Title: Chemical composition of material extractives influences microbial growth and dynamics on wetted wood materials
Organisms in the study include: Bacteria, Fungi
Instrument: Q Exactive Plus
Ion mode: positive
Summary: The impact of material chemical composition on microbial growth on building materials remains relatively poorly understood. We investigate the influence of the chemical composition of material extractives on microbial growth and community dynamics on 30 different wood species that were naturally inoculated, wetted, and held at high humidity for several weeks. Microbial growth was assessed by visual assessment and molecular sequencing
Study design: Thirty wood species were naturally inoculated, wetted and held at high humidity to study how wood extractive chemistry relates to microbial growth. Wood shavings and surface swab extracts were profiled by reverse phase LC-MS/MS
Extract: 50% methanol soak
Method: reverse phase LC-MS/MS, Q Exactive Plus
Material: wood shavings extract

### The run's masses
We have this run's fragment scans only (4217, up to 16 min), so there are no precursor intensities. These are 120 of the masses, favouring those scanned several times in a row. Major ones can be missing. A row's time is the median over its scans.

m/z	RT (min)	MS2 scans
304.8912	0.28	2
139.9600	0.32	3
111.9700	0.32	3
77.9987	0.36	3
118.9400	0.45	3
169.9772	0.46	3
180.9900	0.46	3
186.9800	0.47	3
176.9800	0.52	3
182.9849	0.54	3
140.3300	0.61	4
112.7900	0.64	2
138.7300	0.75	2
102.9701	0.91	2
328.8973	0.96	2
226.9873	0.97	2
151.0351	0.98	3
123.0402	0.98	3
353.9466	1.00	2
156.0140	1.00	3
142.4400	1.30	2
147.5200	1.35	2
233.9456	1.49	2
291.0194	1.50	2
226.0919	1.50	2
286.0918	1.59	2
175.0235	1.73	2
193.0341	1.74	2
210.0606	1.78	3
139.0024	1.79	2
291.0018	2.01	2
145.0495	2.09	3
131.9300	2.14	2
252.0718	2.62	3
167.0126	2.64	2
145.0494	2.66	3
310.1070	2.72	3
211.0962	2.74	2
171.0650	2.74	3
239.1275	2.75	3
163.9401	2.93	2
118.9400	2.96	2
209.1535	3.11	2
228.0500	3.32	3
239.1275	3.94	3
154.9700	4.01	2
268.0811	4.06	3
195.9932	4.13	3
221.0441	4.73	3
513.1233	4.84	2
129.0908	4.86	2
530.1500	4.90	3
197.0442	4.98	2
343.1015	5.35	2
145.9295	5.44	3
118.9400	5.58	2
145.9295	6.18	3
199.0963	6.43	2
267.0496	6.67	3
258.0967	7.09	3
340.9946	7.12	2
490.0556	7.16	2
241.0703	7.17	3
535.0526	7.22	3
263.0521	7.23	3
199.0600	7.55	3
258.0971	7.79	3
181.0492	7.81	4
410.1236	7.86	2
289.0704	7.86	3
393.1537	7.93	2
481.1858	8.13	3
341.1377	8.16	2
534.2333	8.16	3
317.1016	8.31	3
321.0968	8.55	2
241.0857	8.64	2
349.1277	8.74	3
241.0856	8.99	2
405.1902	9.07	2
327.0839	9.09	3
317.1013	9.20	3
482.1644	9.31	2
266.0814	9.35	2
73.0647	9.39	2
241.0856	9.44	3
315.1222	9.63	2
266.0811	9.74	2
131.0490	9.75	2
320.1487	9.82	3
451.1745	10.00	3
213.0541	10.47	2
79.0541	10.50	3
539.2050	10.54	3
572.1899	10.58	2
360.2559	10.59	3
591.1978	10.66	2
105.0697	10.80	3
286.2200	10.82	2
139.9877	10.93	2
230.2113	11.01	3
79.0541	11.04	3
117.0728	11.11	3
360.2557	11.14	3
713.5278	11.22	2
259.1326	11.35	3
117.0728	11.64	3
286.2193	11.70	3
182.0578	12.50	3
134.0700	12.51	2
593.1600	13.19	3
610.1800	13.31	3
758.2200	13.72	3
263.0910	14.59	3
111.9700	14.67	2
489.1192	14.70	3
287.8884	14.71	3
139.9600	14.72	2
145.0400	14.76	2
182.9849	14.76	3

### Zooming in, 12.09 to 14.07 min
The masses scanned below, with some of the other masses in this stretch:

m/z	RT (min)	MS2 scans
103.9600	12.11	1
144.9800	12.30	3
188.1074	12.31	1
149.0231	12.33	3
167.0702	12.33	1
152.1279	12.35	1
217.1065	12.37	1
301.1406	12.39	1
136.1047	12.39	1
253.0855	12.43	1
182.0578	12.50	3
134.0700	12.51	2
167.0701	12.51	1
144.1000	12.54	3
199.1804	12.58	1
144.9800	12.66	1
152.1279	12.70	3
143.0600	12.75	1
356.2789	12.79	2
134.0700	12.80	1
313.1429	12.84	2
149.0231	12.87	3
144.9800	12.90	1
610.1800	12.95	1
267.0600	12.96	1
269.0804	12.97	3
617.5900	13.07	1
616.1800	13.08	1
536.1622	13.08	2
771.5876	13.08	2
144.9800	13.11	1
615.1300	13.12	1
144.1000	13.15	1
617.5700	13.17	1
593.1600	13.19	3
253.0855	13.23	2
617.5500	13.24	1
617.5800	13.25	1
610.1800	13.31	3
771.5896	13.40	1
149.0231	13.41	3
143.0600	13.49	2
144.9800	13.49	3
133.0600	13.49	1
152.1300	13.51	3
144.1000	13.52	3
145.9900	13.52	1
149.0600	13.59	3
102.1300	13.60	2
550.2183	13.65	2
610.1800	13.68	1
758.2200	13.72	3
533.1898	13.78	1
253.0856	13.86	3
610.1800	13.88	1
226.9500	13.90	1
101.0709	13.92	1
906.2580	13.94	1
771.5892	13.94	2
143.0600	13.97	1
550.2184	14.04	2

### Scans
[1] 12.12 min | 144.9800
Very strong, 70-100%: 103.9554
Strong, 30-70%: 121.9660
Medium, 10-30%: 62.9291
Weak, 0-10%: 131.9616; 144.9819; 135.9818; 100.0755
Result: Likely inorganic or metal-containing ion.

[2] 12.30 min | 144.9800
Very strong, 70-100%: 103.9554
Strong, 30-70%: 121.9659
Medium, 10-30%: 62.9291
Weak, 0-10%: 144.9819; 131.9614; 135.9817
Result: Likely inorganic or metal-containing ion.

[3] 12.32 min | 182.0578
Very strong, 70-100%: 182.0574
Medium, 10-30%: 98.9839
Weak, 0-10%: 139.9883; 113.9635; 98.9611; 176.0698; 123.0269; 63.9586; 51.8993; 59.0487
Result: Likely inorganic or metal-containing ion.

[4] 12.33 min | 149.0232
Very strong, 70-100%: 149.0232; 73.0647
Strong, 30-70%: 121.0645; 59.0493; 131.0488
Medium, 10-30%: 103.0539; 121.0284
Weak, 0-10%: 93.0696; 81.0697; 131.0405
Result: Ion formula C8H5O3+; adduct and structure open. This scan alone may not settle the call. Some main peaks are unassigned, so the spectrum may be mixed.

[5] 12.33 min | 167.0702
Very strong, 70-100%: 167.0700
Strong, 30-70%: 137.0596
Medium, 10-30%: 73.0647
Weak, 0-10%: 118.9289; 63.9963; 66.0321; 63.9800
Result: C9H11O3+; most likely C9H10O3 as [M+H]+. No structure assigned.
Assigned peaks: 137.0596 C8H9O2+ (loss of CH2O) | 167.0700 C9H11O3+ (precursor)

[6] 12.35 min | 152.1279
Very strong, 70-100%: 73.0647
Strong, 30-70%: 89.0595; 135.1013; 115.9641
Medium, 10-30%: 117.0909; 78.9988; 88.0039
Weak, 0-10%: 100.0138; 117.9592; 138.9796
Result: C6H18NO3+; most likely C6H14O3 as [M+NH4]+. No structure assigned. This scan alone may not settle the call.
Assigned peaks: 73.0647 C4H9O+ | 89.0595 C4H9O2+ | 117.0909 C6H13O2+ (loss of H2O + NH3) | 135.1013 C6H15O3+ (loss of NH3)
Ranked candidates for C6H14O3 [M+NH4]+: 2-(2-Ethoxyethoxy)ethanol, CCOCCOCCO: 0.46 | other: 0.54

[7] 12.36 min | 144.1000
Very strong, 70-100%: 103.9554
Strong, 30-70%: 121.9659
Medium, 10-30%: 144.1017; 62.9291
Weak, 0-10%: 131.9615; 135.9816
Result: Likely inorganic or metal-containing ion.

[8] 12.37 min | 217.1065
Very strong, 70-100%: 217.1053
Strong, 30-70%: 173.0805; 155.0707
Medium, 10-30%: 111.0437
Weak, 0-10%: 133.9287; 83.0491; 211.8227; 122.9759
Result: Best ion formula, uncertain: C10H17O5+. This scan alone may not settle the call.
Assigned peaks: 83.0491 C5H7O+ | 111.0437 C6H7O2+ | 155.0707 C8H11O3+ (loss of C2H6O2) | 173.0805 C8H13O4+ (loss of C2H4O) | 217.1053 C10H17O5+ (precursor)

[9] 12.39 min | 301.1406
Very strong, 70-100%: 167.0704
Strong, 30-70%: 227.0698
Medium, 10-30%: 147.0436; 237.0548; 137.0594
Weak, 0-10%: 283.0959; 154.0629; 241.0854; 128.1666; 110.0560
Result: Best ion formula, uncertain: C16H22NaO4+.
Assigned peaks: 137.0594 C8H9O2+ | 147.0436 C9H7O2+ | 167.0704 C9H11O3+ | 227.0698 C12H12NaO3+ (loss of C4H10O) | 241.0854 C13H14NaO3+ (loss of C3H8O)

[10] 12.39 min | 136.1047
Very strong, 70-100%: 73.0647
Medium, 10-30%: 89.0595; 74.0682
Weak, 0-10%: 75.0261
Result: [M+H]+ of C6H14O3; best candidate, uncertain: 2-(2-Ethoxyethoxy)ethanol, CCOCCOCCO. Class: Organooxygen compounds. What was isolated is the M+1 isotope of that ion.

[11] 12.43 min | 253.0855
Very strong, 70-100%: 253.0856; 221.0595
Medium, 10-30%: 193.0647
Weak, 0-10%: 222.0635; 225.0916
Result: Ion formula C16H13O3+; adduct and structure open.
Assigned peaks: 193.0647 C14H9O+ (loss of C2H4O2) | 221.0595 C15H9O2+ (loss of CH4O) | 253.0856 C16H13O3+ (precursor)

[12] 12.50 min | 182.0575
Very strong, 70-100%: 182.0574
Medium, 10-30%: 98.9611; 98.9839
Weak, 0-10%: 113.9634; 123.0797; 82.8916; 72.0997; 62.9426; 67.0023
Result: Likely inorganic or metal-containing ion. This scan alone may not settle the call.

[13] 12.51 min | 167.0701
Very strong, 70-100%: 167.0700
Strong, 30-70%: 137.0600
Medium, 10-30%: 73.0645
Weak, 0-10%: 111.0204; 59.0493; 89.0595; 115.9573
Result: C9H11O3+; most likely C9H10O3 as [M+H]+. No structure assigned.
Assigned peaks: 59.0493 C3H7O+ | 137.0600 C8H9O2+ (loss of CH2O) | 167.0700 C9H11O3+ (precursor)

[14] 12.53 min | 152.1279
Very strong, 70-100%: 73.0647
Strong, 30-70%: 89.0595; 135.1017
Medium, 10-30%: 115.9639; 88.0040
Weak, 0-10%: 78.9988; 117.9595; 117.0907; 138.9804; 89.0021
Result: [M+NH4]+ of C6H14O3; best candidate, uncertain: 2-(2-Ethoxyethoxy)ethanol, CCOCCOCCO. Class: Organooxygen compounds.
Assigned peaks: 73.0647 C4H9O+ | 89.0595 C4H9O2+ | 117.0907 C6H13O2+ (loss of H2O + NH3) | 135.1017 C6H15O3+ (loss of NH3)
Ranked candidates for C6H14O3 [M+NH4]+: 2-(2-Ethoxyethoxy)ethanol, CCOCCOCCO: 0.57 | other: 0.43

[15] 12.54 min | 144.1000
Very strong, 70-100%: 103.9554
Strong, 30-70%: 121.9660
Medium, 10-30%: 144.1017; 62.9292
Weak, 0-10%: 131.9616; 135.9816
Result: Likely inorganic or metal-containing ion.

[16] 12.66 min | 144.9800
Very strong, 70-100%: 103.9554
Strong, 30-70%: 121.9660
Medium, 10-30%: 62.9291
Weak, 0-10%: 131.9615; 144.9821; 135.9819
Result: Likely inorganic or metal-containing ion.

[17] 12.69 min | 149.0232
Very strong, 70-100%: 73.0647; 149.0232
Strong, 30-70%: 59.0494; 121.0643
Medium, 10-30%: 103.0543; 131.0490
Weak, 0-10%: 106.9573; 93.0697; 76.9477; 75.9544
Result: Best ion formula, uncertain: C8H5O3+. This scan alone may not settle the call. Some main peaks are unassigned, so the spectrum may be mixed.

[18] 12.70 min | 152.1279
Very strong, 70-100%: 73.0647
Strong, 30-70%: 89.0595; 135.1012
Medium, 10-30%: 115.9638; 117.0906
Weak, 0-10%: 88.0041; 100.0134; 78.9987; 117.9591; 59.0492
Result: Best ion formula, uncertain: C6H18NO3+. This scan alone may not settle the call.
Assigned peaks: 73.0647 C4H9O+ | 89.0595 C4H9O2+ | 117.0906 C6H13O2+ (loss of H2O + NH3) | 135.1012 C6H15O3+ (loss of NH3)
Ranked candidates for C6H14O3 [M+NH4]+: 2-(2-Ethoxyethoxy)ethanol, CCOCCOCCO: 0.40 | other: 0.60

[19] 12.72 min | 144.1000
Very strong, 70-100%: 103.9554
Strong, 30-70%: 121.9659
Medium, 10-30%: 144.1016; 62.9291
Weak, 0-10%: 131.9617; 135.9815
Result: Likely inorganic or metal-containing ion.

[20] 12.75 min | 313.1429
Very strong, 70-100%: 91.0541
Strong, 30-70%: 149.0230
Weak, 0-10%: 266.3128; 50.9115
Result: Tentatively Benzyl butyl phthalate, CCCCOC(=O)c1ccccc1C(=O)OCc1ccccc1 or a related isomer (C19H20O4, [M+H]+). Class: Benzene and substituted derivatives.
Assigned peaks: 91.0541 C7H7+ | 149.0230 C8H5O3+

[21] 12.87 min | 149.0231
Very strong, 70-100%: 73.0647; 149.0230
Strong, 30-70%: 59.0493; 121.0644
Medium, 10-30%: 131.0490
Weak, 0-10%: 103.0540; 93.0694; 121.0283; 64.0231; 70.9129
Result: Best ion formula, uncertain: C8H5O3+. This scan alone may not settle the call. Some main peaks are unassigned, so the spectrum may be mixed.

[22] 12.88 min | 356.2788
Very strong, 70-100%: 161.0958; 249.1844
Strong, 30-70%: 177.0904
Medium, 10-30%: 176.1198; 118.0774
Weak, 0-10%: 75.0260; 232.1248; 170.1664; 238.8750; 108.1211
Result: [M+NH4]+ of C20H34O4; best candidate, uncertain: 1,4-bis(2-tert-butylperoxypropan-2-yl)benzene, CC(C)(C)OOC(C)(C)c1ccc(C(C)(C)OOC(C)(C)C)cc1.
Assigned peaks: 161.0958 C11H13O+ | 177.0904 C11H13O2+
Ranked candidates for C20H34O4 [M+NH4]+: 1,4-bis(2-tert-butylperoxypropan-2-yl)benzene, CC(C)(C)OOC(C)(C)c1ccc(C(C)(C)OOC(C)(C)C)cc1: 0.56 | other: 0.44

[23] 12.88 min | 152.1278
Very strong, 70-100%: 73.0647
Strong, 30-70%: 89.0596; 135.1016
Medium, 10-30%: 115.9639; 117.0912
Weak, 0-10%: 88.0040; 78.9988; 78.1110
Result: [M+NH4]+ of C6H14O3, probably 2-(2-Ethoxyethoxy)ethanol, CCOCCOCCO. Class: Organooxygen compounds.
Assigned peaks: 73.0647 C4H9O+ from *CCOCC | 89.0596 C4H9O2+ | 117.0912 C6H13O2+ (loss of H2O + NH3) | 135.1016 C6H15O3+ (loss of NH3)
Ranked candidates for C6H14O3 [M+NH4]+: 2-(2-Ethoxyethoxy)ethanol, CCOCCOCCO: 0.80 | other: 0.20

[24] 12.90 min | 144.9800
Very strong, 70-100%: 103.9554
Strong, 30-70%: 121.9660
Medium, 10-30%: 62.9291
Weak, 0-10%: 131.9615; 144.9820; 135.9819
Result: Likely inorganic or metal-containing ion.

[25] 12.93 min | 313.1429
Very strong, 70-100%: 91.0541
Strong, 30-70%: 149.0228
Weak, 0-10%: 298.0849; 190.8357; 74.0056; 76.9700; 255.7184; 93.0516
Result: Benzyl butyl phthalate, CCCCOC(=O)c1ccccc1C(=O)OCc1ccccc1 or a close isomer (C19H20O4, [M+H]+). Class: Benzene and substituted derivatives.
Assigned peaks: 91.0541 C7H7+ | 149.0228 C8H5O3+

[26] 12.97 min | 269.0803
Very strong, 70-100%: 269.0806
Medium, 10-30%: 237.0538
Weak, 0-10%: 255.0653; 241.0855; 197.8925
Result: Ion formula C16H13O4+; adduct and structure open.
Assigned peaks: 237.0538 C15H9O3+ (loss of CH4O) | 241.0855 C15H13O3+ (loss of CO) | 255.0653 C15H11O4+ (loss of CH2) | 269.0806 C16H13O4+ (precursor)

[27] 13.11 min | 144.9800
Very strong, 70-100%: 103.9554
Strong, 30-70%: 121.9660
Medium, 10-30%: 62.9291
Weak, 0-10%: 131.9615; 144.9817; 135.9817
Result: Likely inorganic or metal-containing ion.

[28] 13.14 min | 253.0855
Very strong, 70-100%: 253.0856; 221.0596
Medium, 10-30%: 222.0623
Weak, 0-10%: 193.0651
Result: Ion formula C16H13O3+; adduct and structure open.
Assigned peaks: 193.0651 C14H9O+ (loss of C2H4O2) | 221.0596 C15H9O2+ (loss of CH4O) | 253.0856 C16H13O3+ (precursor)

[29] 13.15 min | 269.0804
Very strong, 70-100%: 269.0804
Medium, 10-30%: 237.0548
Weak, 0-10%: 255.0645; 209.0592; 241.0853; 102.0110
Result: C16H13O4+; most likely C16H12O4 as [M+H]+. No structure assigned.
Assigned peaks: 209.0592 C14H9O2+ (loss of C2H4O2) | 237.0548 C15H9O3+ (loss of CH4O) | 241.0853 C15H13O3+ (loss of CO) | 255.0645 C15H11O4+ (loss of CH2) | 269.0804 C16H13O4+ (precursor)

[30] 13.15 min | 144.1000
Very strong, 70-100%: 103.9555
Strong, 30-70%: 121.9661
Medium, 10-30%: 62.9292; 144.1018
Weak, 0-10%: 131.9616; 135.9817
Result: Likely inorganic or metal-containing ion.

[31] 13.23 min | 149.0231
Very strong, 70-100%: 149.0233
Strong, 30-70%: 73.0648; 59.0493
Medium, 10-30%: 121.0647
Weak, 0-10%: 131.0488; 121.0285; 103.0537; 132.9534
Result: Ion formula C8H5O3+; adduct and structure open. This scan alone may not settle the call.

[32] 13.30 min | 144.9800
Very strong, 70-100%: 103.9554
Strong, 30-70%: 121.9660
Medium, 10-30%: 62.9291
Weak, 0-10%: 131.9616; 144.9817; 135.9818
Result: Likely inorganic or metal-containing ion.

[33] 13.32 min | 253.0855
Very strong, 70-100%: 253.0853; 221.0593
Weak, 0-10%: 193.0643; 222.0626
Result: Ion formula C16H13O3+; adduct and structure open.
Assigned peaks: 193.0643 C14H9O+ (loss of C2H4O2) | 221.0593 C15H9O2+ (loss of CH4O) | 253.0853 C16H13O3+ (precursor)

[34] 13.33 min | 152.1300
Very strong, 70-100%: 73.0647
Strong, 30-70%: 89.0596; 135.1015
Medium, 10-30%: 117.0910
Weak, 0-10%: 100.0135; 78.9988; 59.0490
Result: [M+NH4]+ of C6H14O3, probably 2-(2-Ethoxyethoxy)ethanol, CCOCCOCCO. Class: Organooxygen compounds.
Assigned peaks: 73.0647 C4H9O+ from *CCOCC | 89.0596 C4H9O2+ | 117.0910 C6H13O2+ (loss of H2O + NH3) | 135.1015 C6H15O3+ (loss of NH3)
Ranked candidates for C6H14O3 [M+NH4]+: 2-(2-Ethoxyethoxy)ethanol, CCOCCOCCO: 0.81 | other: 0.19

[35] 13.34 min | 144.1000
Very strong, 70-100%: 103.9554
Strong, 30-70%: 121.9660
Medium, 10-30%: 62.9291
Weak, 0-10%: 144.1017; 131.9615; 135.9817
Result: Likely inorganic or metal-containing ion.

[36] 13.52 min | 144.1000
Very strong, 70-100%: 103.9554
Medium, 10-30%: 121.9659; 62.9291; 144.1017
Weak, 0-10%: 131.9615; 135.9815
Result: Likely inorganic or metal-containing ion.

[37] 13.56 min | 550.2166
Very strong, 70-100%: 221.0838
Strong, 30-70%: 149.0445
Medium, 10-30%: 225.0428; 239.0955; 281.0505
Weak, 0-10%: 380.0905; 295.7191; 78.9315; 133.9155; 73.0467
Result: Likely siloxane background ion.

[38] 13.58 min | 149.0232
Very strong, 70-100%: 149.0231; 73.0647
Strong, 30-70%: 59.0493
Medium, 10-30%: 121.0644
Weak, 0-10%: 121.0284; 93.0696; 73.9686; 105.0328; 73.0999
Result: Best ion formula, uncertain: C8H5O3+. This scan alone may not settle the call. Some main peaks are unassigned, so the spectrum may be mixed.

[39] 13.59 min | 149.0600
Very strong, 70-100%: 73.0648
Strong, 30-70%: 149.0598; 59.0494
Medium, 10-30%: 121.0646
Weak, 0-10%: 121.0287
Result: Best ion formula, uncertain: C9H9O2+.

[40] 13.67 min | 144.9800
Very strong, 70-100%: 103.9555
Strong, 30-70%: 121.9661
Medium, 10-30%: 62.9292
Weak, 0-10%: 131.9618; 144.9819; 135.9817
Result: Likely inorganic or metal-containing ion.

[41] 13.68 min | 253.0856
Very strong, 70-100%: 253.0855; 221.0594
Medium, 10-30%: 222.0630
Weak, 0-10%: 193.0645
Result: Ion formula C16H13O3+; adduct and structure open.
Assigned peaks: 193.0645 C14H9O+ (loss of C2H4O2) | 221.0594 C15H9O2+ (loss of CH4O) | 253.0855 C16H13O3+ (precursor)

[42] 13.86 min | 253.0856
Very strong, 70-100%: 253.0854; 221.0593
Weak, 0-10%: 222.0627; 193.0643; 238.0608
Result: Ion formula C16H13O3+; adduct and structure open.
Assigned peaks: 193.0643 C14H9O+ (loss of C2H4O2) | 221.0593 C15H9O2+ (loss of CH4O) | 253.0854 C16H13O3+ (precursor)

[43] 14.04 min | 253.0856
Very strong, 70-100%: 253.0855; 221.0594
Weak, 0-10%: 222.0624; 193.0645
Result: Ion formula C16H13O3+; adduct and structure open.
Assigned peaks: 193.0645 C14H9O+ (loss of C2H4O2) | 221.0594 C15H9O2+ (loss of CH4O) | 253.0855 C16H13O3+ (precursor)

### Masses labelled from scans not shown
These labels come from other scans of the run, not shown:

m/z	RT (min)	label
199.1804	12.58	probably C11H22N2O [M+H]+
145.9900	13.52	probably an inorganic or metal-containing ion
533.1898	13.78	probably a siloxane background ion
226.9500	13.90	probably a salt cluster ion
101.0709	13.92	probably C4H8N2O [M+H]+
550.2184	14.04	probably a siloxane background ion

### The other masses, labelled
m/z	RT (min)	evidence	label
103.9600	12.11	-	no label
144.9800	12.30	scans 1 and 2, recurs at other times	probably an inorganic or metal-containing ion (perhaps background, or a peak's tail)
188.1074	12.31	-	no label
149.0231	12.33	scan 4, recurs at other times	probably C8H5O3+ (the spectrum may be mixed) (perhaps background, or a peak's tail)
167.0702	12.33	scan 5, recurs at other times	probably C9H10O3 [M+H]+ (perhaps background, or a peak's tail)
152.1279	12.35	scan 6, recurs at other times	probably C6H14O3 [M+NH4]+ (perhaps background, or a peak's tail)
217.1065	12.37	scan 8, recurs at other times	tentatively C10H17O5+ (perhaps background, or a peak's tail)
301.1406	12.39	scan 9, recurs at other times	tentatively C16H22NaO4+ (perhaps background, or a peak's tail)
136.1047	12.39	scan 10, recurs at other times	perhaps an isotope peak of C6H15O3+ (perhaps background, or a peak's tail)
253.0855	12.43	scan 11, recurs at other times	C16H13O3+ (perhaps background, or a peak's tail)
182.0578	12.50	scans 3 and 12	probably an inorganic or metal-containing ion
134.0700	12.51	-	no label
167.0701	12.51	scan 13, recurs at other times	probably C9H10O3 [M+H]+ (perhaps background, or a peak's tail)
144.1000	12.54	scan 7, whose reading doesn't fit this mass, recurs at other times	no label (perhaps background, or a peak's tail)
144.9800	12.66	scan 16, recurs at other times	probably an inorganic or metal-containing ion (perhaps background, or a peak's tail)
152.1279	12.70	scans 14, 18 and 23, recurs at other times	likely 2-(2-Ethoxyethoxy)ethanol, C6H14O3 [M+NH4]+, usually a lab contaminant (perhaps background, or a peak's tail)
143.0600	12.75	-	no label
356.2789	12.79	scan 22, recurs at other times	tentatively 1,4-bis(2-tert-butylperoxypropan-2-yl)benzene, C20H34O4 [M+NH4]+, usually a lab contaminant (perhaps background, or a peak's tail)
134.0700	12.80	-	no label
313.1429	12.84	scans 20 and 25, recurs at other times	Benzyl butyl phthalate or an isomer, C19H20O4 [M+H]+, usually a lab contaminant (perhaps background, or a peak's tail)
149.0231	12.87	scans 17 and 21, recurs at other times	tentatively C8H5O3+ (the spectrum may be mixed) (perhaps background, or a peak's tail)
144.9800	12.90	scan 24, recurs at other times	probably an inorganic or metal-containing ion (perhaps background, or a peak's tail)
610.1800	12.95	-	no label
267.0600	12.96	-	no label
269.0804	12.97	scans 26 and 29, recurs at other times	probably C16H12O4 [M+H]+ (perhaps background, or a peak's tail)
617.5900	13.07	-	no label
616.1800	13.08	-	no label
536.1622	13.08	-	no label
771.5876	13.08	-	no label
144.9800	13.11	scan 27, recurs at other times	probably an inorganic or metal-containing ion (perhaps background, or a peak's tail)
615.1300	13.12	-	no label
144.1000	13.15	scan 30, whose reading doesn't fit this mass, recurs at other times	no label (perhaps background, or a peak's tail)
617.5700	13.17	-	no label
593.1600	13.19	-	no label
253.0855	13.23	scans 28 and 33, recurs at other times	C16H13O3+ (perhaps background, or a peak's tail)
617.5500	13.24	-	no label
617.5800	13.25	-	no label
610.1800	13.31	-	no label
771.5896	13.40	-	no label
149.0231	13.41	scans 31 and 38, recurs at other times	probably C8H5O3+ (perhaps background, or a peak's tail)
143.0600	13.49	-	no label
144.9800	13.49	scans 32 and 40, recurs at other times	probably an inorganic or metal-containing ion (perhaps background, or a peak's tail)
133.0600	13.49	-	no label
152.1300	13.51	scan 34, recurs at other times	likely 2-(2-Ethoxyethoxy)ethanol, C6H14O3 [M+NH4]+, usually a lab contaminant (perhaps background, or a peak's tail)
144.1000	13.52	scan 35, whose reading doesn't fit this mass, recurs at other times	no label (perhaps background, or a peak's tail)
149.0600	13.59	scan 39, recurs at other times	tentatively C9H9O2+ (perhaps background, or a peak's tail)
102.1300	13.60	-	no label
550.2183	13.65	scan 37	probably a siloxane background ion
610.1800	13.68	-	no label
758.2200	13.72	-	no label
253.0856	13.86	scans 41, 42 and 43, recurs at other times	C16H13O3+ (perhaps background, or a peak's tail)
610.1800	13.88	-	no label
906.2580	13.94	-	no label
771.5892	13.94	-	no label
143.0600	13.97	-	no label